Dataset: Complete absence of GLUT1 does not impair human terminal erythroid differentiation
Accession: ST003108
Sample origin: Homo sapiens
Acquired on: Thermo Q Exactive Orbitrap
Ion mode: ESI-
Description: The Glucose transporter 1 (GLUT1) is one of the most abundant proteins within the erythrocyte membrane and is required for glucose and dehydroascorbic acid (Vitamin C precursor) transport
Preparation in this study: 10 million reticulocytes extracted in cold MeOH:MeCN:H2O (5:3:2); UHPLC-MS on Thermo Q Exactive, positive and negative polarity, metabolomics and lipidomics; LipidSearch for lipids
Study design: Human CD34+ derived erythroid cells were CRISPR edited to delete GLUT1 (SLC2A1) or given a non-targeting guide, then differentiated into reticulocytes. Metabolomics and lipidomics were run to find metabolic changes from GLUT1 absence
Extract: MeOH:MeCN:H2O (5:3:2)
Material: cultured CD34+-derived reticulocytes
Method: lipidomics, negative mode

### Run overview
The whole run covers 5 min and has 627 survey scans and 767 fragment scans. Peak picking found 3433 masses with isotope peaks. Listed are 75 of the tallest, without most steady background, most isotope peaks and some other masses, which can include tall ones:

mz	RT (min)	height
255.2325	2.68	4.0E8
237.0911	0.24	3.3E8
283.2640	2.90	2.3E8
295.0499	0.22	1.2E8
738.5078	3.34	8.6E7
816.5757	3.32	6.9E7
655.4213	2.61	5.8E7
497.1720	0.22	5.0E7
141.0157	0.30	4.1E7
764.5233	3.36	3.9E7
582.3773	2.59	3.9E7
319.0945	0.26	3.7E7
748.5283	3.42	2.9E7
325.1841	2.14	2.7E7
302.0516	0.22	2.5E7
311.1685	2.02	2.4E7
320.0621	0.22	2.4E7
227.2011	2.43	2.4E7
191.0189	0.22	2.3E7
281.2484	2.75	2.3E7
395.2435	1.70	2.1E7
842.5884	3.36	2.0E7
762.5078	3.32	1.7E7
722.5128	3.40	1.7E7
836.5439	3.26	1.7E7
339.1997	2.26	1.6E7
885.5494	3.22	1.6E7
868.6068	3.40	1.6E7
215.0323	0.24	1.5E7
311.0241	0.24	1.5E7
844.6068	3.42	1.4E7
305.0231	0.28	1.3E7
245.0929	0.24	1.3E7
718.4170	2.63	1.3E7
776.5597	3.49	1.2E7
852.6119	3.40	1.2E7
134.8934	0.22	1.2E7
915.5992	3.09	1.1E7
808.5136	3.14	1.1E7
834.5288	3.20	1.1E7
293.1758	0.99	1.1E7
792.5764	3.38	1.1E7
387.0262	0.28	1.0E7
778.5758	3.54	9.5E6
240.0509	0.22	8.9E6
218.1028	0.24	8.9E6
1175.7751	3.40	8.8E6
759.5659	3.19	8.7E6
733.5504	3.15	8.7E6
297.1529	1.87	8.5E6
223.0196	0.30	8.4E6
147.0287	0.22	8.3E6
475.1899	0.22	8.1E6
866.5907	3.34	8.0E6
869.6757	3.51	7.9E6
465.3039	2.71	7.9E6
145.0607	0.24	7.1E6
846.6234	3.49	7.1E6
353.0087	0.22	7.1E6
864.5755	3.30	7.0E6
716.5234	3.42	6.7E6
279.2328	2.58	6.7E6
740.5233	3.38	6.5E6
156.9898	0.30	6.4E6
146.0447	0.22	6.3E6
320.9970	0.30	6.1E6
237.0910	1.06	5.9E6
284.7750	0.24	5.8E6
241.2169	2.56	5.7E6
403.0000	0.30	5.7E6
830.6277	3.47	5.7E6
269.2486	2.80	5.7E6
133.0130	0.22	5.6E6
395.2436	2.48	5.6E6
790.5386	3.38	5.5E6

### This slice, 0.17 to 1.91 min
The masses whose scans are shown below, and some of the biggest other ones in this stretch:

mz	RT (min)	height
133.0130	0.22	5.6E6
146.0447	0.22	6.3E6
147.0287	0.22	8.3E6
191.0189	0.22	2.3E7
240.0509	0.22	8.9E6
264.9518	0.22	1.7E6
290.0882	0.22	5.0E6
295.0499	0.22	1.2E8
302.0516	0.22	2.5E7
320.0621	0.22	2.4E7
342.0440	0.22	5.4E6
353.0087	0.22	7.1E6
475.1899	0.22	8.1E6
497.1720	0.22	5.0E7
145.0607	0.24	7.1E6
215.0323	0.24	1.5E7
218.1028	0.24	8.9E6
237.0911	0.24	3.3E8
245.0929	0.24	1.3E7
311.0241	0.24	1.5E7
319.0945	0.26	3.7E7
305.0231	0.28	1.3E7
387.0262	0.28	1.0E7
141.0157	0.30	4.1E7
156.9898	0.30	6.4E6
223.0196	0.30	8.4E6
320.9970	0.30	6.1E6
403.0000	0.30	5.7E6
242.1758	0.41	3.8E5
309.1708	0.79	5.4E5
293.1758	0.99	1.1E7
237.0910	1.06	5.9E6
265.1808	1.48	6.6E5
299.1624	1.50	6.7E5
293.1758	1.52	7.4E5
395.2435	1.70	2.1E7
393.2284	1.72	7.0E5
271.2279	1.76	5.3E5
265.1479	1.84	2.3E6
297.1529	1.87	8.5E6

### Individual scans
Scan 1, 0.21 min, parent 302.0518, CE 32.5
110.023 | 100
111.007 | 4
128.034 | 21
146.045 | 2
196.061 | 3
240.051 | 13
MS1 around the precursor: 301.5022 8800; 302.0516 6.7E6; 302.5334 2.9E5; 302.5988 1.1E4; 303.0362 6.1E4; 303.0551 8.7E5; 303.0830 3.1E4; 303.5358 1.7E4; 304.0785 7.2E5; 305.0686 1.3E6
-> Likely formula C11H13NO9 ([M-H]-, ion C11H12NO9-).
Peak assignments: 110.023: C5H4NO2-; 111.007: C5H3O3-; 128.034: C5H6NO3-; 240.051: C10H10NO6- loss of CH2O3
Possible structures for C11H13NO9 [M-H]- (probability): 0.12 O=C(O)CCC(C(=O)O)N1C(=O)CC(O)(CC(=O)O)C1=O; 0.11 O=C(O)C=C(CC(=O)NC(CCC(=O)O)C(=O)O)C(=O)O (in silico); 0.77 none of these

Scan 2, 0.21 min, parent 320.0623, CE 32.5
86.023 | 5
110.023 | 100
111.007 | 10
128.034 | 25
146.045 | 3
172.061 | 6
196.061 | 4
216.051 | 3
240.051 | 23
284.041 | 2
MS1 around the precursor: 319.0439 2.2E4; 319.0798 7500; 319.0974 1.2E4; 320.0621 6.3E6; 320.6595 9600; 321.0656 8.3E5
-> The ion is C11H14NO10-. Another ion of the same compound would help confirm this.
Peak assignments: 110.023: C5H4NO2-; 111.007: C5H3O3-; 128.034: C5H6NO3-; 172.061: C7H10NO4-; 196.061: C9H10NO4-; 240.051: C10H10NO6- loss of CH4O4

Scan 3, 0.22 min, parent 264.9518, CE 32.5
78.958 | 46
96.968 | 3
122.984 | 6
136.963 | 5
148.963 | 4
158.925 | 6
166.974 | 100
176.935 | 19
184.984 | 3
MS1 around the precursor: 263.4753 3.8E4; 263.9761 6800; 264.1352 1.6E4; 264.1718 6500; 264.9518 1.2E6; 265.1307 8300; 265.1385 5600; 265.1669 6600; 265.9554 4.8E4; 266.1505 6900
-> Level 2: 2,3-bisphospho-D-glycerate | C3H8O10P2 | [M-H]- | O=C(O)C(COP(=O)(O)O)OP(=O)(O)O Regioisomers cannot be ruled out by MS2.
Peak assignments: 158.925: HO6P2-; 166.974: C3H4O6P- loss of H3PO4; 176.935: H3O7P2- loss of C3H4O3; 184.984: C3H6O7P- loss of HPO3

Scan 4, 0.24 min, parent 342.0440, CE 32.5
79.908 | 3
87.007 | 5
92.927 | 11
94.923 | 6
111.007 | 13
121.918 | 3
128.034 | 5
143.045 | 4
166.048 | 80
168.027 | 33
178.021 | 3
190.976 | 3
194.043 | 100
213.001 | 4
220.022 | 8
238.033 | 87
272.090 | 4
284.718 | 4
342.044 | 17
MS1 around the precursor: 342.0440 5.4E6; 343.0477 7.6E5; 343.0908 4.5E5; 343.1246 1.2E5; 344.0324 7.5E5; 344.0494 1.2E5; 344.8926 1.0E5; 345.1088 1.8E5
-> Likely formula C11H15NO10 ([M+Na-2H]-, ion C11H13NNaO10-). Likely class: Carboxylic acids and derivatives. Another ion of the same compound would help confirm this.
Peak assignments: 111.007: C5H3O3-; 128.034: C5H6NO3-; 166.048: C6H9NNaO3-; 168.027: C5H7NNaO4-; 194.043: C7H9NNaO4-; 213.001: C6H6NaO7-; 220.022: C8H7NNaO5-; 238.033: C8H9NNaO6-; 342.044: precursor

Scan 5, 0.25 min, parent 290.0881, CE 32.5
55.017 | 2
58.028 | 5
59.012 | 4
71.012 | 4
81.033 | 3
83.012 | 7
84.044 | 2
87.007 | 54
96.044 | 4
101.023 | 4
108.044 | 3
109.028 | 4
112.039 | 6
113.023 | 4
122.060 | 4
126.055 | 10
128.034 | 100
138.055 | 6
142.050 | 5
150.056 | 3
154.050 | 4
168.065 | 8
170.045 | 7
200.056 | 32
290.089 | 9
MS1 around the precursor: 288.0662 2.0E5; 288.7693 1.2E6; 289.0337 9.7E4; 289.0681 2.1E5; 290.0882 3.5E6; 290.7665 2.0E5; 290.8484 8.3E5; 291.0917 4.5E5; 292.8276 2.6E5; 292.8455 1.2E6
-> Likely formula C11H17NO8 ([M-H]-, ion C11H16NO8-).
Peak assignments: 112.039: C5H6NO2-; 122.060: C7H8NO-; 126.055: C6H8NO2-; 128.034: C5H6NO3-; 138.055: C7H8NO2-; 142.050: C6H8NO3-; 168.065: C8H10NO3-; 170.045: C7H8NO4-; 200.056: C8H10NO5- loss of C3H6O3; 290.089: precursor
Possible structures for C11H17NO8 [M-H]- (probability): 0.27 5-N-Acetyl-2-deoxy-2,3-didehydro-neuraminic acid, CC(=O)NC1C(O)C=C(C(=O)O)OC1C(O)C(O)CO; 0.16 CC(=O)NC1C2CC(O)(OC1C(O)C(O)CO)C(=O)O2; 0.05 CC(=O)NC1C2CC(O)(C(=O)O)OC1C(O)C(CO)O2; 0.03 N-acetyl-2,7-anhydro-alpha-neuraminic acid, CC(=O)NC1C(O)CC2(C(=O)O)OC(C(O)CO)C1O2; 0.49 none of these

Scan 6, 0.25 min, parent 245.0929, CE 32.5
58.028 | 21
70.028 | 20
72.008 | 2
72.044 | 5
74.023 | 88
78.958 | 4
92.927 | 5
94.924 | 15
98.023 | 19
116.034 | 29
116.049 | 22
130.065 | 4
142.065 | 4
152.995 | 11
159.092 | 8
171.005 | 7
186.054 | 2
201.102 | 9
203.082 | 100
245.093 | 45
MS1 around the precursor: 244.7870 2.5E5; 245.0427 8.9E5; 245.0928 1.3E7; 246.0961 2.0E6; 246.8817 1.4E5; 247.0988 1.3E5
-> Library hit: N-Acetyltryptophan; C13H14N2O3; [M-H]-; CC(=O)NC(Cc1c[nH]c2ccccc12)C(=O)O. Regioisomers cannot be ruled out by MS2. Belongs to Organic acids and derivatives / Carboxylic acids and derivatives.
Peak assignments: 116.034: C4H6NO3- (*C(NC(C)=O)C(=O)O); 130.065: C9H8N- (*Cc1c[nH]c2ccccc12); 142.065: C10H8N-; 159.092: C10H11N2- loss of C3H2O3; 201.102: C12H13N2O- loss of CO2; 203.082: C11H11N2O2- loss of C2H2O; 245.093: precursor

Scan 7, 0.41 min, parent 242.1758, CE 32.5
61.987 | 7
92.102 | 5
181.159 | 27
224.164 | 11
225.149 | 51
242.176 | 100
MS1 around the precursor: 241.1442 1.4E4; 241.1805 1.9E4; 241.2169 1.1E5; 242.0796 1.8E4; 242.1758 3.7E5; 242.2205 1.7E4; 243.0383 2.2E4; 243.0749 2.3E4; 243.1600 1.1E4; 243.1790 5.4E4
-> The ion is C13H24NO3-. Likely class: Fatty Acyls.
Peak assignments: 181.159: C12H21O- loss of CH3NO2; 224.164: C13H22NO2- loss of H2O; 225.149: C13H21O3- loss of NH3; 242.176: precursor

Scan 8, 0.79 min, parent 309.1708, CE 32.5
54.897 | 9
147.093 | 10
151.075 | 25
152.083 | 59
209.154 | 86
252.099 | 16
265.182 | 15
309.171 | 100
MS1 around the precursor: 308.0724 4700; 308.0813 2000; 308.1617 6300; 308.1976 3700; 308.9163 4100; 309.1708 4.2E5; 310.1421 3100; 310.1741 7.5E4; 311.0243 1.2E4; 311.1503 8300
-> Likely formula C17H26O5 ([M-H]-, ion C17H25O5-).
Peak assignments: 151.075: C9H11O2-; 152.083: C9H12O2-•; 209.154: C13H21O2-; 252.099: C13H16O5-•; 309.171: precursor

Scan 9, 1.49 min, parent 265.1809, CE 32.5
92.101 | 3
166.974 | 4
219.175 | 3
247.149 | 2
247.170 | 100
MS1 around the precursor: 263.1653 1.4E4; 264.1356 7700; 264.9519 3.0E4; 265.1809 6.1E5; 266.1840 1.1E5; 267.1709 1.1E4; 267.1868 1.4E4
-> Likely formula C16H26O3 ([M-H]-, ion C16H25O3-).
Peak assignments: 247.170: C16H23O2- loss of H2O
Possible structures for C16H26O3 [M-H]- (probability): 0.19 1-(3,5-ditert-butyl-4-hydroxyphenyl)ethane-1,2-diol, CC(C)(C)c1cc(C(O)CO)cc(C(C)(C)C)c1O; 0.81 none of these

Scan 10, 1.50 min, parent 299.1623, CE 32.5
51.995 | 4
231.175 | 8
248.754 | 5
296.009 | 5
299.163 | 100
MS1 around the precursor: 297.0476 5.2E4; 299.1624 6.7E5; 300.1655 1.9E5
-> Ion formula probably C17H24NaO3-. Another ion of the same compound would help confirm this.
Peak assignments: 51.995: C3O-•; 231.175: C16H23O- loss of CHNaO2; 299.163: precursor

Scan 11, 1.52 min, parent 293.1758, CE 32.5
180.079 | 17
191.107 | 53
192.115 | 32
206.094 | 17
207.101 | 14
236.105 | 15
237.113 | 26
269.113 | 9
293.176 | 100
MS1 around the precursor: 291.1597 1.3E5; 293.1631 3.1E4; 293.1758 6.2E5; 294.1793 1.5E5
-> The ion is C17H25O4-.
Peak assignments: 180.079: C10H12O3-•; 191.107: C12H15O2-; 192.115: C12H16O2-•; 206.094: C12H14O3-•; 207.101: C12H15O3- loss of C5H10O; 236.105: C13H16O4-•; 237.113: C13H17O4- loss of C4H8; 293.176: precursor

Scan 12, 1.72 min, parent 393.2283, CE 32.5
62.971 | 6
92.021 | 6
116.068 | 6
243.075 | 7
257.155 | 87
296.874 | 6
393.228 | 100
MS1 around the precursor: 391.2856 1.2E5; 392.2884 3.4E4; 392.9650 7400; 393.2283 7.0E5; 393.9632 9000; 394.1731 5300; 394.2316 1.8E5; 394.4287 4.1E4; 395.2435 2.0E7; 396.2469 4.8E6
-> Ion formula probably C22H33O6-.

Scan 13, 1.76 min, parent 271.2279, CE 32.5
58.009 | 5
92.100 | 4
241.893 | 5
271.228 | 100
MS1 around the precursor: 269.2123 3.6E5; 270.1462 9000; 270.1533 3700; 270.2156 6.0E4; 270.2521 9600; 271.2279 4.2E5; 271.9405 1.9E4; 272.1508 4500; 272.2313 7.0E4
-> Ion formula probably C16H31O3-.

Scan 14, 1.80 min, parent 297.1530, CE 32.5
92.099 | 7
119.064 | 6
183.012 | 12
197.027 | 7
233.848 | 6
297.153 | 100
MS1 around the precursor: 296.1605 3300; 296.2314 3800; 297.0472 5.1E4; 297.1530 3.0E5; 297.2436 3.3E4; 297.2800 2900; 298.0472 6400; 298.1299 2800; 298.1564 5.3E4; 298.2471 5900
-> Ion formula probably C16H25O3S-. A better scan would help confirm this.

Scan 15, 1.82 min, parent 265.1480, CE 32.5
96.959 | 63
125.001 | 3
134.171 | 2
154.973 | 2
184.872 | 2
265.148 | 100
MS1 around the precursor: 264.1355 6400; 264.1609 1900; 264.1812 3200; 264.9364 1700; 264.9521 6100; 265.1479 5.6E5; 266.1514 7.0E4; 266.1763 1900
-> Ion formula probably C12H25O4S-.

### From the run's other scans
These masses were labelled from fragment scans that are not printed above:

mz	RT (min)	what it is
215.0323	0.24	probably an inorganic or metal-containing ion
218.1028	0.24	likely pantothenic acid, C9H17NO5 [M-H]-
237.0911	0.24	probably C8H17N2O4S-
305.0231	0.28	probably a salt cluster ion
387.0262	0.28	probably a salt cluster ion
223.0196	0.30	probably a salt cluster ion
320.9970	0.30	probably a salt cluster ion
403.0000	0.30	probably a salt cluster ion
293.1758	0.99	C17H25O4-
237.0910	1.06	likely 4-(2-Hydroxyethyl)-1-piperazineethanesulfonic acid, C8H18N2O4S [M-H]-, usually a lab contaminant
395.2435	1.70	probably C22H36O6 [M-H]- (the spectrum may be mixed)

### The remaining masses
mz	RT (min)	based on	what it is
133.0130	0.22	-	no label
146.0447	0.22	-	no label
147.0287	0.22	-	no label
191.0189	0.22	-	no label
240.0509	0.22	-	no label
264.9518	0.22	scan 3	putatively 2,3-bisphospho-D-glycerate, C3H8O10P2 [M-H]-
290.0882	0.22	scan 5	probably C11H17NO8 [M-H]-
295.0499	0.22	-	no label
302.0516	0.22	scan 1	probably C11H13NO9 [M-H]-
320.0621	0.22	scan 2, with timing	probably [M-H]- of the molecule that gives 342.0440 (C11H15NO10)
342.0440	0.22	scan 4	probably C11H15NO10 [M+Na-2H]-
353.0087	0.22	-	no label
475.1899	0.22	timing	probably [2M-H]- of the molecule that gives 237.0911 (C8H18N2O4S)
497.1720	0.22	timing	probably [2M+Na-2H]- of the molecule that gives 237.0911 (C8H18N2O4S)
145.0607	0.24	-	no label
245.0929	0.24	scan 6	putatively N-Acetyltryptophan, C13H14N2O3 [M-H]-
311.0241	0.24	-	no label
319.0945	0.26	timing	probably [M-H+CH3COONa]- of the molecule that gives 237.0911 (C8H18N2O4S)
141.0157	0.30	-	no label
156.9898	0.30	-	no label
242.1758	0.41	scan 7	C13H24NO3-
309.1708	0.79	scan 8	probably C17H26O5 [M-H]-
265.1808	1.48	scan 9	probably C16H26O3 [M-H]-
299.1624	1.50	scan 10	tentatively C17H24NaO3-
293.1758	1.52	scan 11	C17H25O4-
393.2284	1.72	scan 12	tentatively C22H33O6-
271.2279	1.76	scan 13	tentatively C16H31O3-
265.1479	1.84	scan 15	tentatively C12H25O4S-
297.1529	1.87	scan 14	tentatively C16H25O3S-

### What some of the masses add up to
- At 0.22 min, 2 masses probably come from one molecule, C11H15NO10: 342.0440 [M+Na-2H]- and 320.0621 [M-H]-.
- At 0.24 min, 4 masses probably come from one molecule, C8H18N2O4S: 237.0911 [M-H]-, 319.0945 [M-H+CH3COONa]-, 475.1899 [2M-H]- and 497.1720 [2M+Na-2H]-.